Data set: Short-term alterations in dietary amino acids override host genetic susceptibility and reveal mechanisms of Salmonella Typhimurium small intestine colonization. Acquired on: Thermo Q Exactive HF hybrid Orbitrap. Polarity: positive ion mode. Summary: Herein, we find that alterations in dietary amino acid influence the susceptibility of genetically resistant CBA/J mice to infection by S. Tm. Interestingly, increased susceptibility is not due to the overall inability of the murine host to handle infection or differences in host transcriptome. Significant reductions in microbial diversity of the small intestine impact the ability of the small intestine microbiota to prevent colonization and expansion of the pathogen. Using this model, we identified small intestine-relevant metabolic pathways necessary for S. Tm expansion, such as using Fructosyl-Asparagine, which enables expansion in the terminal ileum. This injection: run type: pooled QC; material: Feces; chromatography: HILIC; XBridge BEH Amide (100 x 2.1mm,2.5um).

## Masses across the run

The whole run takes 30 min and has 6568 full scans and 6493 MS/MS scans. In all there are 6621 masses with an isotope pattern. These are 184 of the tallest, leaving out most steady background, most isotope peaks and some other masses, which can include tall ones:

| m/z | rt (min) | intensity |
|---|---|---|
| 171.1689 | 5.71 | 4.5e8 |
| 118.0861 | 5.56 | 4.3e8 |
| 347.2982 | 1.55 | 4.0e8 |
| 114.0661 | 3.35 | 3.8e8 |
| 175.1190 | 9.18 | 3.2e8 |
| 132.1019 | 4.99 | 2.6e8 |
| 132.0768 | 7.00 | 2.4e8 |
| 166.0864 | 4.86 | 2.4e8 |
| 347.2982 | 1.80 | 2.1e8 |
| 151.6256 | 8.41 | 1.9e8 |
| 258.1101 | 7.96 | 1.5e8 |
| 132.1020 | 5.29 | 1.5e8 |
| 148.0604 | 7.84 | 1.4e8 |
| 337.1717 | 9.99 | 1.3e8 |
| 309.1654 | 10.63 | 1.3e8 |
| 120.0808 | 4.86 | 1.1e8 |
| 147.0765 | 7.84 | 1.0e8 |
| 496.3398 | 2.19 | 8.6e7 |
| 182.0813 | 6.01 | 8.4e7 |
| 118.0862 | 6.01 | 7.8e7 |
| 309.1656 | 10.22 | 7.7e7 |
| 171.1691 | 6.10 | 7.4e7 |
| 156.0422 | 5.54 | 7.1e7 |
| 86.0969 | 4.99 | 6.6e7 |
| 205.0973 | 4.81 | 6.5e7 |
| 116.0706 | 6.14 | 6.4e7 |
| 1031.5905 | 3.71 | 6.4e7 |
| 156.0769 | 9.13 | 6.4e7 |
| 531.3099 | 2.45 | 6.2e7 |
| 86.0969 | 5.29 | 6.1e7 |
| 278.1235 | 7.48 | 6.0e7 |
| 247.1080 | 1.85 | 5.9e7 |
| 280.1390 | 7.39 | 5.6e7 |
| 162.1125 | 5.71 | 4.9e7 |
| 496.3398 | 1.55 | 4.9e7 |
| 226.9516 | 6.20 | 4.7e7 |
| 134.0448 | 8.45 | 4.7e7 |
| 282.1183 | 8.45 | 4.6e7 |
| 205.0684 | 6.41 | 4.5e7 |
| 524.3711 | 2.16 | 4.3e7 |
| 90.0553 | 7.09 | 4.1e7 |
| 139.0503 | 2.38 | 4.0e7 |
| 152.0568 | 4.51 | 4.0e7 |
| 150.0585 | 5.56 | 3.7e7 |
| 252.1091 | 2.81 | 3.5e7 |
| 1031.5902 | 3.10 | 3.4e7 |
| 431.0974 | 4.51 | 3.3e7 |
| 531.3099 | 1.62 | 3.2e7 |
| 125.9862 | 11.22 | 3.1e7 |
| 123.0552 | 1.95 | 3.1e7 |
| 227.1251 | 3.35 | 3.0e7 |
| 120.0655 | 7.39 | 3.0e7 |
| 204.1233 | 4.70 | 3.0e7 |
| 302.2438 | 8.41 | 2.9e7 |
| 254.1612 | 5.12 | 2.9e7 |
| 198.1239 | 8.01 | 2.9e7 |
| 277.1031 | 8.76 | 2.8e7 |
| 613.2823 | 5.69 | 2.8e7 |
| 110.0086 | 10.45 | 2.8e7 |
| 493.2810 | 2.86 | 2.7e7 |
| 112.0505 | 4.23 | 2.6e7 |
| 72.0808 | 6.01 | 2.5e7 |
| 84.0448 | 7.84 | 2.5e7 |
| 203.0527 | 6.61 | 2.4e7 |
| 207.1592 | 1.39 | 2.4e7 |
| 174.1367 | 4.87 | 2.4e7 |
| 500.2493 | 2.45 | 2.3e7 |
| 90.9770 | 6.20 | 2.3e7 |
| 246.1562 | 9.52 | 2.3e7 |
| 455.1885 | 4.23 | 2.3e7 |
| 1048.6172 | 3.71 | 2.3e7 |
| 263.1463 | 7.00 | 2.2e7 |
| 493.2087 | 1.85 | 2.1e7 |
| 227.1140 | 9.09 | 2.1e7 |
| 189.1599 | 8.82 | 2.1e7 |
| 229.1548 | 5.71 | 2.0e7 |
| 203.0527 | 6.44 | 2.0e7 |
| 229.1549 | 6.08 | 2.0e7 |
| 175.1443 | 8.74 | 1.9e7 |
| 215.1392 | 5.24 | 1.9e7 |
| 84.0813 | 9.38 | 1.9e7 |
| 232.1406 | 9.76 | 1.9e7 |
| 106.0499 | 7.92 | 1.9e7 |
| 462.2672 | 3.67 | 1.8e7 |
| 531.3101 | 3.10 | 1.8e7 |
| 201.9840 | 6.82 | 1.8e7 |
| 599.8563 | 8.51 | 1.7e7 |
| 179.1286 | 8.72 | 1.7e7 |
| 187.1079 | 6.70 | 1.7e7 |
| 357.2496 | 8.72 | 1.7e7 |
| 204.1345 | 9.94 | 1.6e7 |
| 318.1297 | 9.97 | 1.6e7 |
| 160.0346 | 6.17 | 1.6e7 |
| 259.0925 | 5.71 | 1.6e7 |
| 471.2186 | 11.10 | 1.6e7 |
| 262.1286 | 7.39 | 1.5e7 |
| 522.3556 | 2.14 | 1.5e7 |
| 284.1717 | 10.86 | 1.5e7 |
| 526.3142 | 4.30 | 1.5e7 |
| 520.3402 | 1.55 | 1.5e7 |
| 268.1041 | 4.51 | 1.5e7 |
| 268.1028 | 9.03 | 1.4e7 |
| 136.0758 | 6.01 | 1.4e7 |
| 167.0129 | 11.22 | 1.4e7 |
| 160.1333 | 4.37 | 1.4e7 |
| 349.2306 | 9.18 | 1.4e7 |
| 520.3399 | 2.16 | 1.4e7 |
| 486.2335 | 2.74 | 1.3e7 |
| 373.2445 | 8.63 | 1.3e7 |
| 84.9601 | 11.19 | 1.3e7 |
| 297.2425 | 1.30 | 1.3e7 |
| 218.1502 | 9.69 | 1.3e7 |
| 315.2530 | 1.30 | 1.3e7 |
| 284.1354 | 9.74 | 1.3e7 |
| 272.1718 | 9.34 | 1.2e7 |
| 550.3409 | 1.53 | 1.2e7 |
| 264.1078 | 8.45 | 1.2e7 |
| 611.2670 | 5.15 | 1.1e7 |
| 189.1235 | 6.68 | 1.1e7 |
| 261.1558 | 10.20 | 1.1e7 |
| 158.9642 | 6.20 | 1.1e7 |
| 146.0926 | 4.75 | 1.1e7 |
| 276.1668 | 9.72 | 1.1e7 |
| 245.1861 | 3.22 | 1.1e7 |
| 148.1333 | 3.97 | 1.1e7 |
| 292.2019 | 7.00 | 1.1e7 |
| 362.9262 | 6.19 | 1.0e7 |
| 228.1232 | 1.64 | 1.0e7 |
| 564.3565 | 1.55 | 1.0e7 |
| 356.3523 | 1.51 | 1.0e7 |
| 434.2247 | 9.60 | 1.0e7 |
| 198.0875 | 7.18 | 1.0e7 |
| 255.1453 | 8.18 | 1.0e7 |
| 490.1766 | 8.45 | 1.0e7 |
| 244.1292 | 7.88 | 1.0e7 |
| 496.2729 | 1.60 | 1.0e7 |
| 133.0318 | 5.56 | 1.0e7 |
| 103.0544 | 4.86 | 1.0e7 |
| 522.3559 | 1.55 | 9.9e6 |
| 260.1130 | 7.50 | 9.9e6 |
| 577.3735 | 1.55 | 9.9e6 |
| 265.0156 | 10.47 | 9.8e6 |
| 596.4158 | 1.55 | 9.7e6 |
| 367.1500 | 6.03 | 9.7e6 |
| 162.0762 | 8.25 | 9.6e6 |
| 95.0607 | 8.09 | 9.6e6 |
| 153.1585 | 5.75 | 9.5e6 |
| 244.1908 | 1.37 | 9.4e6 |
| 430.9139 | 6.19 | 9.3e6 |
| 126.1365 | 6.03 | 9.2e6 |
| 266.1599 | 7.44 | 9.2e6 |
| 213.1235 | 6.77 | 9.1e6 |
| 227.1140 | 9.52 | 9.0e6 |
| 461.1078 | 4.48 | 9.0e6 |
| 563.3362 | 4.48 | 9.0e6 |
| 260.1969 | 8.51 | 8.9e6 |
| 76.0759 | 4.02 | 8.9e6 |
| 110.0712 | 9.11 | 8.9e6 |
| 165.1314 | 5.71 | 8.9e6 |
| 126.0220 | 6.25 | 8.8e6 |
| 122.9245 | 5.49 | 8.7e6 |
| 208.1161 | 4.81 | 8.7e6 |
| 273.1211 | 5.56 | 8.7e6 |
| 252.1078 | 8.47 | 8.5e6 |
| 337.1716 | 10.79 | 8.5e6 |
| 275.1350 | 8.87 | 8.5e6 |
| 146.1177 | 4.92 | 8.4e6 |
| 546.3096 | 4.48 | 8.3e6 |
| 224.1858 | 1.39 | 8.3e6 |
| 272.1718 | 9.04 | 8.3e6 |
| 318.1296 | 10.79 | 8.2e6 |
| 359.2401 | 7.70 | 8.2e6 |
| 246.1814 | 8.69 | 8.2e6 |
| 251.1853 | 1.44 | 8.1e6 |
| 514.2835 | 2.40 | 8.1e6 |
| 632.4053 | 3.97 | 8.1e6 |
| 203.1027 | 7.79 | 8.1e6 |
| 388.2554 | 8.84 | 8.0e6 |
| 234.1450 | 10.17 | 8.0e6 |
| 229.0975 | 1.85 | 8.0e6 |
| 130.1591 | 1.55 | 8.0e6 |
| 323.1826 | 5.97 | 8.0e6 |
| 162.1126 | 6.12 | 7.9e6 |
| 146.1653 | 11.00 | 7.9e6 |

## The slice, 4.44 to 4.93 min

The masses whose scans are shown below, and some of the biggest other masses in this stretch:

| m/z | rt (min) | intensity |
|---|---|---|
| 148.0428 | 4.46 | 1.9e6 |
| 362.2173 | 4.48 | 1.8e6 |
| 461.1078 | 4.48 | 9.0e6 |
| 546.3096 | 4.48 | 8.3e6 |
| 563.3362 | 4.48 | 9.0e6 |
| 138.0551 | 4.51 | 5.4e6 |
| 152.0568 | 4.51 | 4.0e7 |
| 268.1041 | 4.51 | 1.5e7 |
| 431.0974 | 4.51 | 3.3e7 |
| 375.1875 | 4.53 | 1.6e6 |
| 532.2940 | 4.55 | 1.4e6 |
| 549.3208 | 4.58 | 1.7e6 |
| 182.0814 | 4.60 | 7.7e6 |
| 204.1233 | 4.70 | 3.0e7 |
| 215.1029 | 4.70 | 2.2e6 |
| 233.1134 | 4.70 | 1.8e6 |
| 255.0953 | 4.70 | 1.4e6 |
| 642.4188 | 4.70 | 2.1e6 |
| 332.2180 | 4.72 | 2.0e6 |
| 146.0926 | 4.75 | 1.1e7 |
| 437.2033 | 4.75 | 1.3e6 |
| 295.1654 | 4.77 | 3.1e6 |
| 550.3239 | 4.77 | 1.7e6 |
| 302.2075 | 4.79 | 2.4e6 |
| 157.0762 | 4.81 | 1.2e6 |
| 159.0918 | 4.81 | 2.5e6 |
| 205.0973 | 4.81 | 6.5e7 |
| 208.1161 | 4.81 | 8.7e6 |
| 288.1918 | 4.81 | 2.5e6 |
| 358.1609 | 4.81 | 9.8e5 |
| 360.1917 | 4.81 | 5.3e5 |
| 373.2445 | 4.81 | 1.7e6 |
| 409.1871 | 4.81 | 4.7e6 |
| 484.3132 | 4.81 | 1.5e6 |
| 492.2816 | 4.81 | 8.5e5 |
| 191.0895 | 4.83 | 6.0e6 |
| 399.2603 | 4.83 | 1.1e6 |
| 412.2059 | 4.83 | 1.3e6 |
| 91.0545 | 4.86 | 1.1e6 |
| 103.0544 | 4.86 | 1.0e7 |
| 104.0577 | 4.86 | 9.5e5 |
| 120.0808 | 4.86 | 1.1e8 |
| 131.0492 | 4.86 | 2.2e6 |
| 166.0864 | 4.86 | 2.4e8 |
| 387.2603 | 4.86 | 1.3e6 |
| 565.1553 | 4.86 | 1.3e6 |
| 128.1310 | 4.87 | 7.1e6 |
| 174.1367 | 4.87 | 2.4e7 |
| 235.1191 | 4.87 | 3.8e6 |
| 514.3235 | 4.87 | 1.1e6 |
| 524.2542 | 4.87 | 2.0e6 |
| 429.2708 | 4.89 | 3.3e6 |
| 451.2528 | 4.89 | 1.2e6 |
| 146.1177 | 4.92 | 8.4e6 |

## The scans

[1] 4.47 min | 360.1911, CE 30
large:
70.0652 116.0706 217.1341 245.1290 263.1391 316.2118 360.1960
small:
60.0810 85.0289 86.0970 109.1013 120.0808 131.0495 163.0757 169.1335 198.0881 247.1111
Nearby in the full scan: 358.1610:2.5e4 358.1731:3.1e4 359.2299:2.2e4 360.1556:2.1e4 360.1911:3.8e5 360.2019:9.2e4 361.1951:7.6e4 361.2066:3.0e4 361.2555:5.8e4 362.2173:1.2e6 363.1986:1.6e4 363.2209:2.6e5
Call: Small ions: 120.0808 C8H10N+, 116.0706 C5H10NO2+, 109.1013 C8H13+, 86.0970 C5H12N+, 85.0289 C4H5O2+, 70.0652 C4H8N+. Possible markers: 70.0652 (proline immonium).

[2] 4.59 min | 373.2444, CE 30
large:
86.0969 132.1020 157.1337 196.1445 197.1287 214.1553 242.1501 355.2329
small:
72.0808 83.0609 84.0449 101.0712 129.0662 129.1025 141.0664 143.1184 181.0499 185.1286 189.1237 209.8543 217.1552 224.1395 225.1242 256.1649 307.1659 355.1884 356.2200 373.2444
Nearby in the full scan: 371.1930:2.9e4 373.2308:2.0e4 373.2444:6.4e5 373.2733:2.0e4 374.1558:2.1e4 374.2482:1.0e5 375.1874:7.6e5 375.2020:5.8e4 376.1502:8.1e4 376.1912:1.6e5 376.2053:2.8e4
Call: Likely formula C17H32N4O5 ([M+H]+, ion C17H33N4O5+).
Annotated peaks: 373.2444 precursor | 242.1501 C11H20N3O3+ | 225.1242 C11H17N2O3+ | 224.1395 C11H18N3O2+ | 217.1552 C10H21N2O3+ | 214.1553 C10H20N3O2+ | 197.1287 C10H17N2O2+ | 196.1445 C10H18N3O+ | 189.1237 C8H17N2O3+ | 185.1286 C9H17N2O2+ | 181.0499 C9H9O4+ | 157.1337 C8H17N2O+ | 143.1184 C7H15N2O+ | 141.0664 C6H9N2O2+ | 132.1020 C6H14NO2+ | 129.1025 C6H13N2O+ | 129.0662 C5H9N2O2+ | 101.0712 C4H9N2O+ | 86.0969 C5H12N+ | 84.0449 C4H6NO+ | 83.0609 C4H7N2+ | 72.0808 C4H10N+

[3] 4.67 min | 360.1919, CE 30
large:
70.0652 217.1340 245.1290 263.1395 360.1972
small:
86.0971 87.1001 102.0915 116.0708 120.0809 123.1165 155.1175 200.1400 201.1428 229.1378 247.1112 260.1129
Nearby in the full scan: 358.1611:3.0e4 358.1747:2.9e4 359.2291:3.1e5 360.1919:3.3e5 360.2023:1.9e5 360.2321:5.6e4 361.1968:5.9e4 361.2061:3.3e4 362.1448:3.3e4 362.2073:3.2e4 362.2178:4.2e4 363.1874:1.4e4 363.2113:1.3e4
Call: Tentative formulas, best first: C19H26N3O4+ 0.88. Top candidate: [M+H]+ of C19H25N3O4. If C19H26N3O4+: fragment formulas: 263.1395 C14H19N2O3+, 247.1112 C18H15O+, 245.1290 C14H17N2O2+, 217.1340 C13H17N2O+, 200.1400 C9H18N3O2+, 123.1165 C9H15+, 120.0809 C8H10N+, 116.0708 C5H10NO2+, 102.0915 C5H12NO+, 86.0971 C5H12N+, 70.0652 C4H8N+.

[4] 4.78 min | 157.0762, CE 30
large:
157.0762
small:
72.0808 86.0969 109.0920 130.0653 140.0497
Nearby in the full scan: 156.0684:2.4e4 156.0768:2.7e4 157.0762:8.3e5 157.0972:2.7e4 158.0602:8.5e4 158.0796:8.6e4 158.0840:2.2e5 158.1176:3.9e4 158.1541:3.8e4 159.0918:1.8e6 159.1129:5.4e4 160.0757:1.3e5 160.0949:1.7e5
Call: Likely formula C10H8N2 ([M+H]+, ion C10H9N2+).
Annotated peaks: 157.0762 precursor | 140.0497 C10H6N+ loss of NH3 | 130.0653 C9H8N+ loss of HCN

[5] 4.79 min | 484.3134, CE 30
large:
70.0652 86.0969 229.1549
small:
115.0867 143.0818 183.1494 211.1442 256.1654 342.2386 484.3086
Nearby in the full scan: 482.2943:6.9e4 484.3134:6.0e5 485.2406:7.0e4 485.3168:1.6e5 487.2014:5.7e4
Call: Likely formula C23H41N5O6 ([M+H]+, ion C23H42N5O6+).
Annotated peaks: 484.3086 precursor | 342.2386 C17H32N3O4+ | 229.1549 C11H21N2O3+ | 143.0818 C6H11N2O2+ | 86.0969 C5H12N+ | 70.0652 C4H8N+

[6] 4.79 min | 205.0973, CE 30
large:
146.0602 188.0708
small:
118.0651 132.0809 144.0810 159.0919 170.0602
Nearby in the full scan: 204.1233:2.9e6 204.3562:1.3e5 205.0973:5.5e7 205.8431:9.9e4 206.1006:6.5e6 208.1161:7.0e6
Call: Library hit: Tryptophan; C11H12N2O2; [M+H]+; NC(Cc1c[nH]c2ccccc12)C(=O)O. Ambiguous: O=C(O)CNCc1c[nH]c2ccccc12 fits too. Belongs to Organoheterocyclic compounds > Indoles and derivatives.
Annotated peaks: 188.0708 C11H10NO2+ loss of NH3 | 170.0602 C11H8NO+ loss of H2O + NH3 | 159.0919 C10H11N2+ loss of CH2O2 | 146.0602 C9H8NO+ loss of C2H5NO | 144.0810 C10H10N+ loss of CH3NO2 | 132.0809 C9H10N+ loss of C2H3NO2 | 118.0651 C8H8N+ loss of C3H5NO2

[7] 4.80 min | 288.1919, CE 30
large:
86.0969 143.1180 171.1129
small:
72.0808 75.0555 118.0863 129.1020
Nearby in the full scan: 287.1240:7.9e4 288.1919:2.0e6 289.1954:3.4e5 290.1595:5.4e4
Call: The ion is C13H26N3O4+.
Annotated peaks: 171.1129 C8H15N2O2+ | 143.1180 C7H15N2O+ | 118.0863 C5H12NO2+ | 86.0969 C5H12N+ | 75.0555 C2H7N2O+ | 72.0808 C4H10N+

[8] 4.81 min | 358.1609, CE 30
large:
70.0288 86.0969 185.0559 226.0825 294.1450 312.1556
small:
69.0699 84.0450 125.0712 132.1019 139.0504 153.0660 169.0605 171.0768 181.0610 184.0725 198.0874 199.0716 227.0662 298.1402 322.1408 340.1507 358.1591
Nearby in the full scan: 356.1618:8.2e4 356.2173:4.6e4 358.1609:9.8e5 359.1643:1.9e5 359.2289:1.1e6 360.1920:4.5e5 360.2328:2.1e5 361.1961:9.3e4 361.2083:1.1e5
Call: The ion is C15H24N3O7+.
Annotated peaks: 358.1591 precursor | 340.1507 C15H22N3O6+ loss of H2O | 322.1408 C15H20N3O5+ loss of 2 H2O | 312.1556 C14H22N3O5+ loss of CH2O2 | 294.1450 C14H20N3O4+ loss of CH2O2 + H2O | 227.0662 C9H11N2O5+ | 226.0825 C9H12N3O4+ | 199.0716 C8H11N2O4+ | 198.0874 C8H12N3O3+ | 185.0559 C7H9N2O4+ | 181.0610 C8H9N2O3+ | 171.0768 C7H11N2O3+ | 153.0660 C7H9N2O2+ | 139.0504 C6H7N2O2+ | 132.1019 C6H14NO2+ | 125.0712 C6H9N2O+ | 86.0969 C5H12N+ | 84.0450 C4H6NO+ | 70.0288 C3H4NO+ | 69.0699 C5H9+

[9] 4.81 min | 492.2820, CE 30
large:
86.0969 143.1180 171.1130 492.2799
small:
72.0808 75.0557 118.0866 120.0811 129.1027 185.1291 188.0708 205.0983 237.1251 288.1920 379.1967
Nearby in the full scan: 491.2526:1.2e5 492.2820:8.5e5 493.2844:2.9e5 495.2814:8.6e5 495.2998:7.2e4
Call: Ion formula probably C24H38N5O6+.
Annotated peaks: 492.2799 precursor | 288.1920 C13H26N3O4+ | 205.0983 C11H13N2O2+ | 188.0708 C11H10NO2+ | 171.1130 C8H15N2O2+ | 143.1180 C7H15N2O+ | 120.0811 C8H10N+ | 118.0866 C5H12NO2+ | 86.0969 C5H12N+ | 75.0557 C2H7N2O+ | 72.0808 C4H10N+

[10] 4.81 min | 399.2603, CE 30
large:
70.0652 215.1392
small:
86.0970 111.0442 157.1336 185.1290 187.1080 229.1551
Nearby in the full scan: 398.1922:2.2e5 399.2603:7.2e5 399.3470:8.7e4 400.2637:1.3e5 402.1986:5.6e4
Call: Likely formula C19H34N4O5 ([M+H]+, ion C19H35N4O5+). Likely class: Polypeptides.
Annotated peaks: 229.1551 C11H21N2O3+ | 215.1392 C10H19N2O3+ | 187.1080 C8H15N2O3+ | 157.1336 C8H17N2O+ | 86.0970 C5H12N+ | 70.0652 C4H8N+
Structure candidates for C19H34N4O5 [M+H]+, most likely first: CCC(C)C(NC(=O)C(C)N)C(=O)N1CCCC1C(=O)NC(C(=O)O)C(C)C (in silico), p=13% | none of these, p=87%

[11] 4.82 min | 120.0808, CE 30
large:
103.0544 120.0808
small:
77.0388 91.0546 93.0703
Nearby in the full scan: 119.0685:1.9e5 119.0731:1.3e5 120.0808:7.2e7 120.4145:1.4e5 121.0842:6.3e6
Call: The ion is C8H10N+. May be an in-source fragment.
Annotated peaks: 120.0808 precursor | 103.0544 C8H7+ loss of NH3 | 93.0703 C7H9+ loss of HCN | 91.0546 C7H7+ loss of CH3N

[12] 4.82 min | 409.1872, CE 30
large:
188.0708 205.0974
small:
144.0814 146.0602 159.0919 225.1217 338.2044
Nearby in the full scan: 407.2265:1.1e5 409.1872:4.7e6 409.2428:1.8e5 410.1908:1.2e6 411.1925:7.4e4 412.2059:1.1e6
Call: Appears at about the same time as scan 6, and the two masses fit one molecule, C11H12N2O2, as [M+H]+ there and [2M+H]+ here. That would make the ion C22H25N4O4+.
Annotated peaks: 205.0974 C11H13N2O2+ | 188.0708 C11H10NO2+ | 146.0602 C9H8NO+

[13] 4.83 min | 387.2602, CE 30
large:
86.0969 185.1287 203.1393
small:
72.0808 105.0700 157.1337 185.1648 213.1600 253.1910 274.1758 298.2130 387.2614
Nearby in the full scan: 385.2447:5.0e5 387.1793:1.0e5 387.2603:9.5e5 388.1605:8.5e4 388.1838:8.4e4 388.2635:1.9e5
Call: Likely formula C18H34N4O5 ([M+H]+, ion C18H35N4O5+).
Annotated peaks: 387.2614 precursor | 298.2130 C15H28N3O3+ loss of C3H7NO2 | 253.1910 C14H25N2O2+ | 213.1600 C11H21N2O2+ | 203.1393 C9H19N2O3+ | 185.1648 C10H21N2O+ | 185.1287 C9H17N2O2+ | 157.1337 C8H17N2O+ | 105.0700 C8H9+ | 86.0969 C5H12N+ | 72.0808 C4H10N+
Structure candidates for C18H34N4O5 [M+H]+, most likely first: CCC(C)C(N)C(=O)NC(C)C(=O)NC(C)C(=O)NC(C(=O)O)C(C)CC, p=5% | CC(C)CC(N)C(=O)NC(C)C(=O)NC(C)C(=O)NC(CC(C)C)C(=O)O (in silico), p=4% | CC(C)CC(NC(=O)C(C)NC(=O)C(CC(C)C)NC(=O)C(C)N)C(=O)O, p=4% | none of these, p=87%

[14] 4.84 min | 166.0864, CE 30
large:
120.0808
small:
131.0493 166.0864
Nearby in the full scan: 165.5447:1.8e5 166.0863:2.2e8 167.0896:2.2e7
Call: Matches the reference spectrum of Phenylalanine. Formula C9H11NO2, ion [M+H]+, structure NC(Cc1ccccc1)C(=O)O.
Annotated peaks: 166.0864 precursor | 131.0493 C9H7O+ loss of H2O + NH3 | 120.0808 C8H10N+ loss of CH2O2

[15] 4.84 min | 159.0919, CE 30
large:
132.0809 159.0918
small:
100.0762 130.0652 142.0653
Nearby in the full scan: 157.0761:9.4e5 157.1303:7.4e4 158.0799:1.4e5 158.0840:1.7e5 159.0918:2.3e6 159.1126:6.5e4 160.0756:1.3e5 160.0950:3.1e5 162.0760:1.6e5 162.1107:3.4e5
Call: Likely formula C10H10N2 ([M+H]+, ion C10H11N2+).
Annotated peaks: 159.0918 precursor | 142.0653 C10H8N+ loss of NH3 | 132.0809 C9H10N+ loss of HCN | 130.0652 C9H8N+ loss of CH3N
Structure candidates for C10H10N2 [M+H]+, most likely first: 1,2,3,4-tetrahydropyrrolo[2,3-b]indole, c1ccc2c3c([nH]c2c1)NCC3, p=15% | none of these, p=85%

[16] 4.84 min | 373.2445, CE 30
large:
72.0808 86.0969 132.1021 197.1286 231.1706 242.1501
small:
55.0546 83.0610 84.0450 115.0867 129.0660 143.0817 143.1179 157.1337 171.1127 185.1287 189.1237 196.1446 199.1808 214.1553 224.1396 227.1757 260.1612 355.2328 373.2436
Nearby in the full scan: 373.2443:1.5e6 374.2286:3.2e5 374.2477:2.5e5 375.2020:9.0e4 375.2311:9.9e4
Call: Likely formula C17H32N4O5 ([M+H]+, ion C17H33N4O5+). Likely class: Polypeptides.
Annotated peaks: 373.2436 precursor | 260.1612 C11H22N3O4+ | 242.1501 C11H20N3O3+ | 231.1706 C11H23N2O3+ | 227.1757 C12H23N2O2+ | 224.1396 C11H18N3O2+ | 214.1553 C10H20N3O2+ | 199.1808 C11H23N2O+ | 197.1286 C10H17N2O2+ | 196.1446 C10H18N3O+ | 189.1237 C8H17N2O3+ | 185.1287 C9H17N2O2+ | 171.1127 C8H15N2O2+ | 157.1337 C8H17N2O+ | 143.1179 C7H15N2O+ | 143.0817 C6H11N2O2+ | 132.1021 C6H14NO2+ | 129.0660 C5H9N2O2+ | 115.0867 C5H11N2O+ | 86.0969 C5H12N+ | 84.0450 C4H6NO+ | 72.0808 C4H10N+

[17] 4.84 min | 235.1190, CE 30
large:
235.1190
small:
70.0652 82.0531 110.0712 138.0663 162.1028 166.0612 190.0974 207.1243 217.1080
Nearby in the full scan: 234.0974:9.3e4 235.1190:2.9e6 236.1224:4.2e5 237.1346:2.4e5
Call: Level 2: Cyclo(his-pro) | C11H14N4O2 | [M+H]+ | O=C1NC(Cc2cnc[nH]2)C(=O)N2CCCC12.
Annotated peaks: 235.1190 precursor | 217.1080 C11H13N4O+ loss of H2O | 207.1243 C10H15N4O+ loss of CO | 190.0974 C10H12N3O+ loss of CH3NO | 166.0612 C7H8N3O2+ loss of C4H7N | 162.1028 C9H12N3+ loss of C2H3NO2 | 138.0663 C6H8N3O+ loss of C5H7NO | 110.0712 C5H8N3+ | 70.0652 C4H8N+

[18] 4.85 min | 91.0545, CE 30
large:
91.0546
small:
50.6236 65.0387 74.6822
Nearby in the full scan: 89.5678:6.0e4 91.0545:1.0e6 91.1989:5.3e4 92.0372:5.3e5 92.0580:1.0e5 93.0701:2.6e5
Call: The ion is C7H7+. A better scan would help confirm this.
Annotated peaks: 91.0546 precursor | 65.0387 C5H5+ loss of C2H2

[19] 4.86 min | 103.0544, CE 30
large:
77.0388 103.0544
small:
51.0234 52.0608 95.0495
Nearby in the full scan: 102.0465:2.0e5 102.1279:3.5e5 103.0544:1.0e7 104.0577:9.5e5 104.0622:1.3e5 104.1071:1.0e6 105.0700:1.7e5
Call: Comes out with scan 11, which has this ion among its fragments, so it may be a piece formed before the scan. From this scan alone: The ion is C8H7+.
Annotated peaks: 103.0544 precursor | 77.0388 C6H5+ loss of C2H2 | 51.0234 C4H3+ loss of C4H4

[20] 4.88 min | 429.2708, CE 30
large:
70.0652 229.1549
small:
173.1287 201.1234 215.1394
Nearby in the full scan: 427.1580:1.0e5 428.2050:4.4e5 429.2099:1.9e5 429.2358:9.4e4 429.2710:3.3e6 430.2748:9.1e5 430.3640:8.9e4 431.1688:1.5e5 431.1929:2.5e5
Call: Likely formula C20H36N4O6 ([M+H]+, ion C20H37N4O6+).
Annotated peaks: 229.1549 C11H21N2O3+ | 215.1394 C10H19N2O3+ | 201.1234 C9H17N2O3+ | 173.1287 C8H17N2O2+ | 70.0652 C4H8N+
Structure candidates for C20H36N4O6 [M+H]+, most likely first: CCC(C)C(NC(=O)C1CCCN1C(=O)C(NC(=O)C(N)C(C)O)C(C)C)C(=O)O (in silico), p=9% | CC(C)CC(NC(=O)C1CCCN1C(=O)C(NC(=O)C(N)C(C)O)C(C)C)C(=O)O (in silico), p=3% | none of these, p=88%

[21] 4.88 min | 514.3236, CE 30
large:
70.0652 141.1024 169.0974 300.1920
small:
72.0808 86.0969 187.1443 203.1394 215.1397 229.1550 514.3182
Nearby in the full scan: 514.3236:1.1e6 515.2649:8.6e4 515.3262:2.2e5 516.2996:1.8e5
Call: Likely formula C24H43N5O7 ([M+H]+, ion C24H44N5O7+). Likely class: Polypeptides.
Annotated peaks: 514.3182 precursor | 300.1920 C14H26N3O4+ | 215.1397 C10H19N2O3+ | 203.1394 C9H19N2O3+ | 187.1443 C9H19N2O2+ | 169.0974 C8H13N2O2+ | 141.1024 C7H13N2O+ | 86.0969 C5H12N+ | 70.0652 C4H8N+

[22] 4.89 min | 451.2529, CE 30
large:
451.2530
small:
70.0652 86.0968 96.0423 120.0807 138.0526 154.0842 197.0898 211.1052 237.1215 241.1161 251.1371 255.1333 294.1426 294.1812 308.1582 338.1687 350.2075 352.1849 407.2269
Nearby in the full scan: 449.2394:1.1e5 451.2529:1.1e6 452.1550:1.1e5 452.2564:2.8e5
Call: Appears at about the same time as scan 20, and together they fit one molecule, C20H36N4O6, as [M+H]+ there and [M+Na]+ here. So this ion is probably C20H36N4NaO6+.
Annotated peaks: 451.2530 precursor | 407.2269 C18H32N4NaO5+ loss of C2H4O | 352.1849 C15H27N3NaO5+ loss of C5H9NO | 350.2075 C18H28N3O4+ | 338.1687 C14H25N3NaO5+ | 308.1582 C13H23N3NaO4+ | 294.1426 C12H21N3NaO4+ | 251.1371 C11H20N2NaO3+ | 241.1161 C9H18N2NaO4+ | 237.1215 C10H18N2NaO3+ | 211.1052 C8H16N2NaO3+ | 197.0898 C7H14N2NaO3+ | 138.0526 C5H9NNaO2+ | 120.0807 C8H10N+ | 96.0423 C3H7NNaO+ | 86.0968 C5H12N+ | 70.0652 C4H8N+
Structure candidates for C20H36N4O6 [M+Na]+, most likely first: CCC(C)C(NC(=O)C1CCCN1C(=O)C(NC(=O)C(N)C(C)O)C(C)C)C(=O)O (in silico), p=6% | CC(C)CC(NC(=O)C1CCCN1C(=O)C(NC(=O)C(N)C(C)O)C(C)C)C(=O)O (in silico), p=6% | none of these, p=88%

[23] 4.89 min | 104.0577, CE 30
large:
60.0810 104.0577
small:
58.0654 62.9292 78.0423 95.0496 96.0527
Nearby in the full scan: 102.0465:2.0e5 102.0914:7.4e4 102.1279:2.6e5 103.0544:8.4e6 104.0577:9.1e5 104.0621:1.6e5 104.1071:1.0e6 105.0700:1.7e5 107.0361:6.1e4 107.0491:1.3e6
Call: The ion is C8H7+. The selected precursor is its M+1 isotope peak. The spectrum may be mixed.

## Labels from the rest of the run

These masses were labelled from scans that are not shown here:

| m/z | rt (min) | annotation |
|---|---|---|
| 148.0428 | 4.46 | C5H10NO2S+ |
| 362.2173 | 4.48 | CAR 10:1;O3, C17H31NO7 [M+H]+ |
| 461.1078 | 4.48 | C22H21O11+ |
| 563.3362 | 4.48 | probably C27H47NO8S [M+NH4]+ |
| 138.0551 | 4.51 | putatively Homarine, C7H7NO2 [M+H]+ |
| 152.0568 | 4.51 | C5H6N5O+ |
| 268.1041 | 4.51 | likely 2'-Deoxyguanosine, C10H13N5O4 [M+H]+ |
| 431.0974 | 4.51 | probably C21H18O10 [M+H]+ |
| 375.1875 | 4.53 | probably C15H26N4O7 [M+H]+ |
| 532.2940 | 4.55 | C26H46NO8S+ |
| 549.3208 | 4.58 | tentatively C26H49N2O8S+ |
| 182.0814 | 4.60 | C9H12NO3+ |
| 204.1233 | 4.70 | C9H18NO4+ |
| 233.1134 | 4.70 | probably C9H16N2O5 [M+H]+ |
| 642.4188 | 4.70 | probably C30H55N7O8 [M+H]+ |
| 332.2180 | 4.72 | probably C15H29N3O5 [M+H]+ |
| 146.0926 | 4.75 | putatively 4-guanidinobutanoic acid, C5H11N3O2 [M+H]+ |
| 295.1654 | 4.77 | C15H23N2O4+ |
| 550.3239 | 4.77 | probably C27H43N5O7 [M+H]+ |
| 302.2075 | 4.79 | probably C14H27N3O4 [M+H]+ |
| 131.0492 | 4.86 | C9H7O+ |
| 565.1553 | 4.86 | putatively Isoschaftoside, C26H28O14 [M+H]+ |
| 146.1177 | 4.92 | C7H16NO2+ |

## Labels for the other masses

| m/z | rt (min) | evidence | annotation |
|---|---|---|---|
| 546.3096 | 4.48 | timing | probably [M+H]+ of the molecule that gives 563.3362 (C27H47NO8S) |
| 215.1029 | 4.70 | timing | probably [M+H-H2O]+ of the molecule that gives 233.1134 (C9H16N2O5) |
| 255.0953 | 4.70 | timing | probably [M+Na]+ of the molecule that gives 233.1134 (C9H16N2O5) |
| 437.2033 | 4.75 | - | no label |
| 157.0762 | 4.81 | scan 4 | probably C10H8N2 [M+H]+ |
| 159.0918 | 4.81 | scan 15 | probably C10H10N2 [M+H]+ |
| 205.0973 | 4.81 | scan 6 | putatively Tryptophan or an isomer, C11H12N2O2 [M+H]+ |
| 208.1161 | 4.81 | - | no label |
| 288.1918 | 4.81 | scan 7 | C13H26N3O4+ |
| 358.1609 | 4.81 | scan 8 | C15H24N3O7+ |
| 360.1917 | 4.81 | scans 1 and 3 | no label |
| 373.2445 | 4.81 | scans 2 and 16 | probably C17H32N4O5 [M+H]+ |
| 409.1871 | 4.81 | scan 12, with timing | probably [2M+H]+ of the molecule that gives 205.0973 (putatively Tryptophan or an isomer) |
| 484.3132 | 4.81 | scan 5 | probably C23H41N5O6 [M+H]+ |
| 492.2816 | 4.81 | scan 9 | tentatively C24H38N5O6+ |
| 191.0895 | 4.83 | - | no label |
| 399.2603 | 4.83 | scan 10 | probably C19H34N4O5 [M+H]+ |
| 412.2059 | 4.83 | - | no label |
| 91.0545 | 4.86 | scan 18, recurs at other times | probably C7H7+ (perhaps background, or a peak's tail) |
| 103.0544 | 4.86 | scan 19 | C8H7+ |
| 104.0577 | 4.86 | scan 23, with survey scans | probably an isotope peak of 103.0544 |
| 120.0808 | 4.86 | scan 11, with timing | C8H10N+, probably an in-source fragment of the molecule that gives 166.0864 (putatively Phenylalanine) |
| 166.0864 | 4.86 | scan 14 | putatively Phenylalanine, C9H11NO2 [M+H]+ |
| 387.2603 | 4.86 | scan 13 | probably C18H34N4O5 [M+H]+ |
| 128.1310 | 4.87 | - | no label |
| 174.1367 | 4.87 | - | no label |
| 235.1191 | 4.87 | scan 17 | putatively Cyclo(his-pro), C11H14N4O2 [M+H]+ |
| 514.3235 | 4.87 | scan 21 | probably C24H43N5O7 [M+H]+ |
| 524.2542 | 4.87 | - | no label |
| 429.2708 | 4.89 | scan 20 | probably C20H36N4O6 [M+H]+ |
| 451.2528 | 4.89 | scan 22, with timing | probably [M+Na]+ of the molecule that gives 429.2708 (C20H36N4O6) |

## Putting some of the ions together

- At 4.48 min, 2 masses probably come from one molecule, C27H47NO8S: 563.3362 [M+NH4]+ and 546.3096 [M+H]+.
- At 4.70 min, 3 masses probably come from one molecule, C9H16N2O5: 233.1134 [M+H]+, 255.0953 [M+Na]+ and 215.1029 [M+H-H2O]+.
- At 4.81 min, 2 masses probably come from one molecule, putatively Tryptophan or an isomer (C11H12N2O2): 205.0973 [M+H]+ and 409.1871 [2M+H]+.
- At 4.86 min, 2 masses probably come from one molecule, putatively Phenylalanine (C9H11NO2): 166.0864 [M+H]+ and 120.0808 fragment.
- At 4.89 min, 2 masses probably come from one molecule, C20H36N4O6: 429.2708 [M+H]+ and 451.2528 [M+Na]+.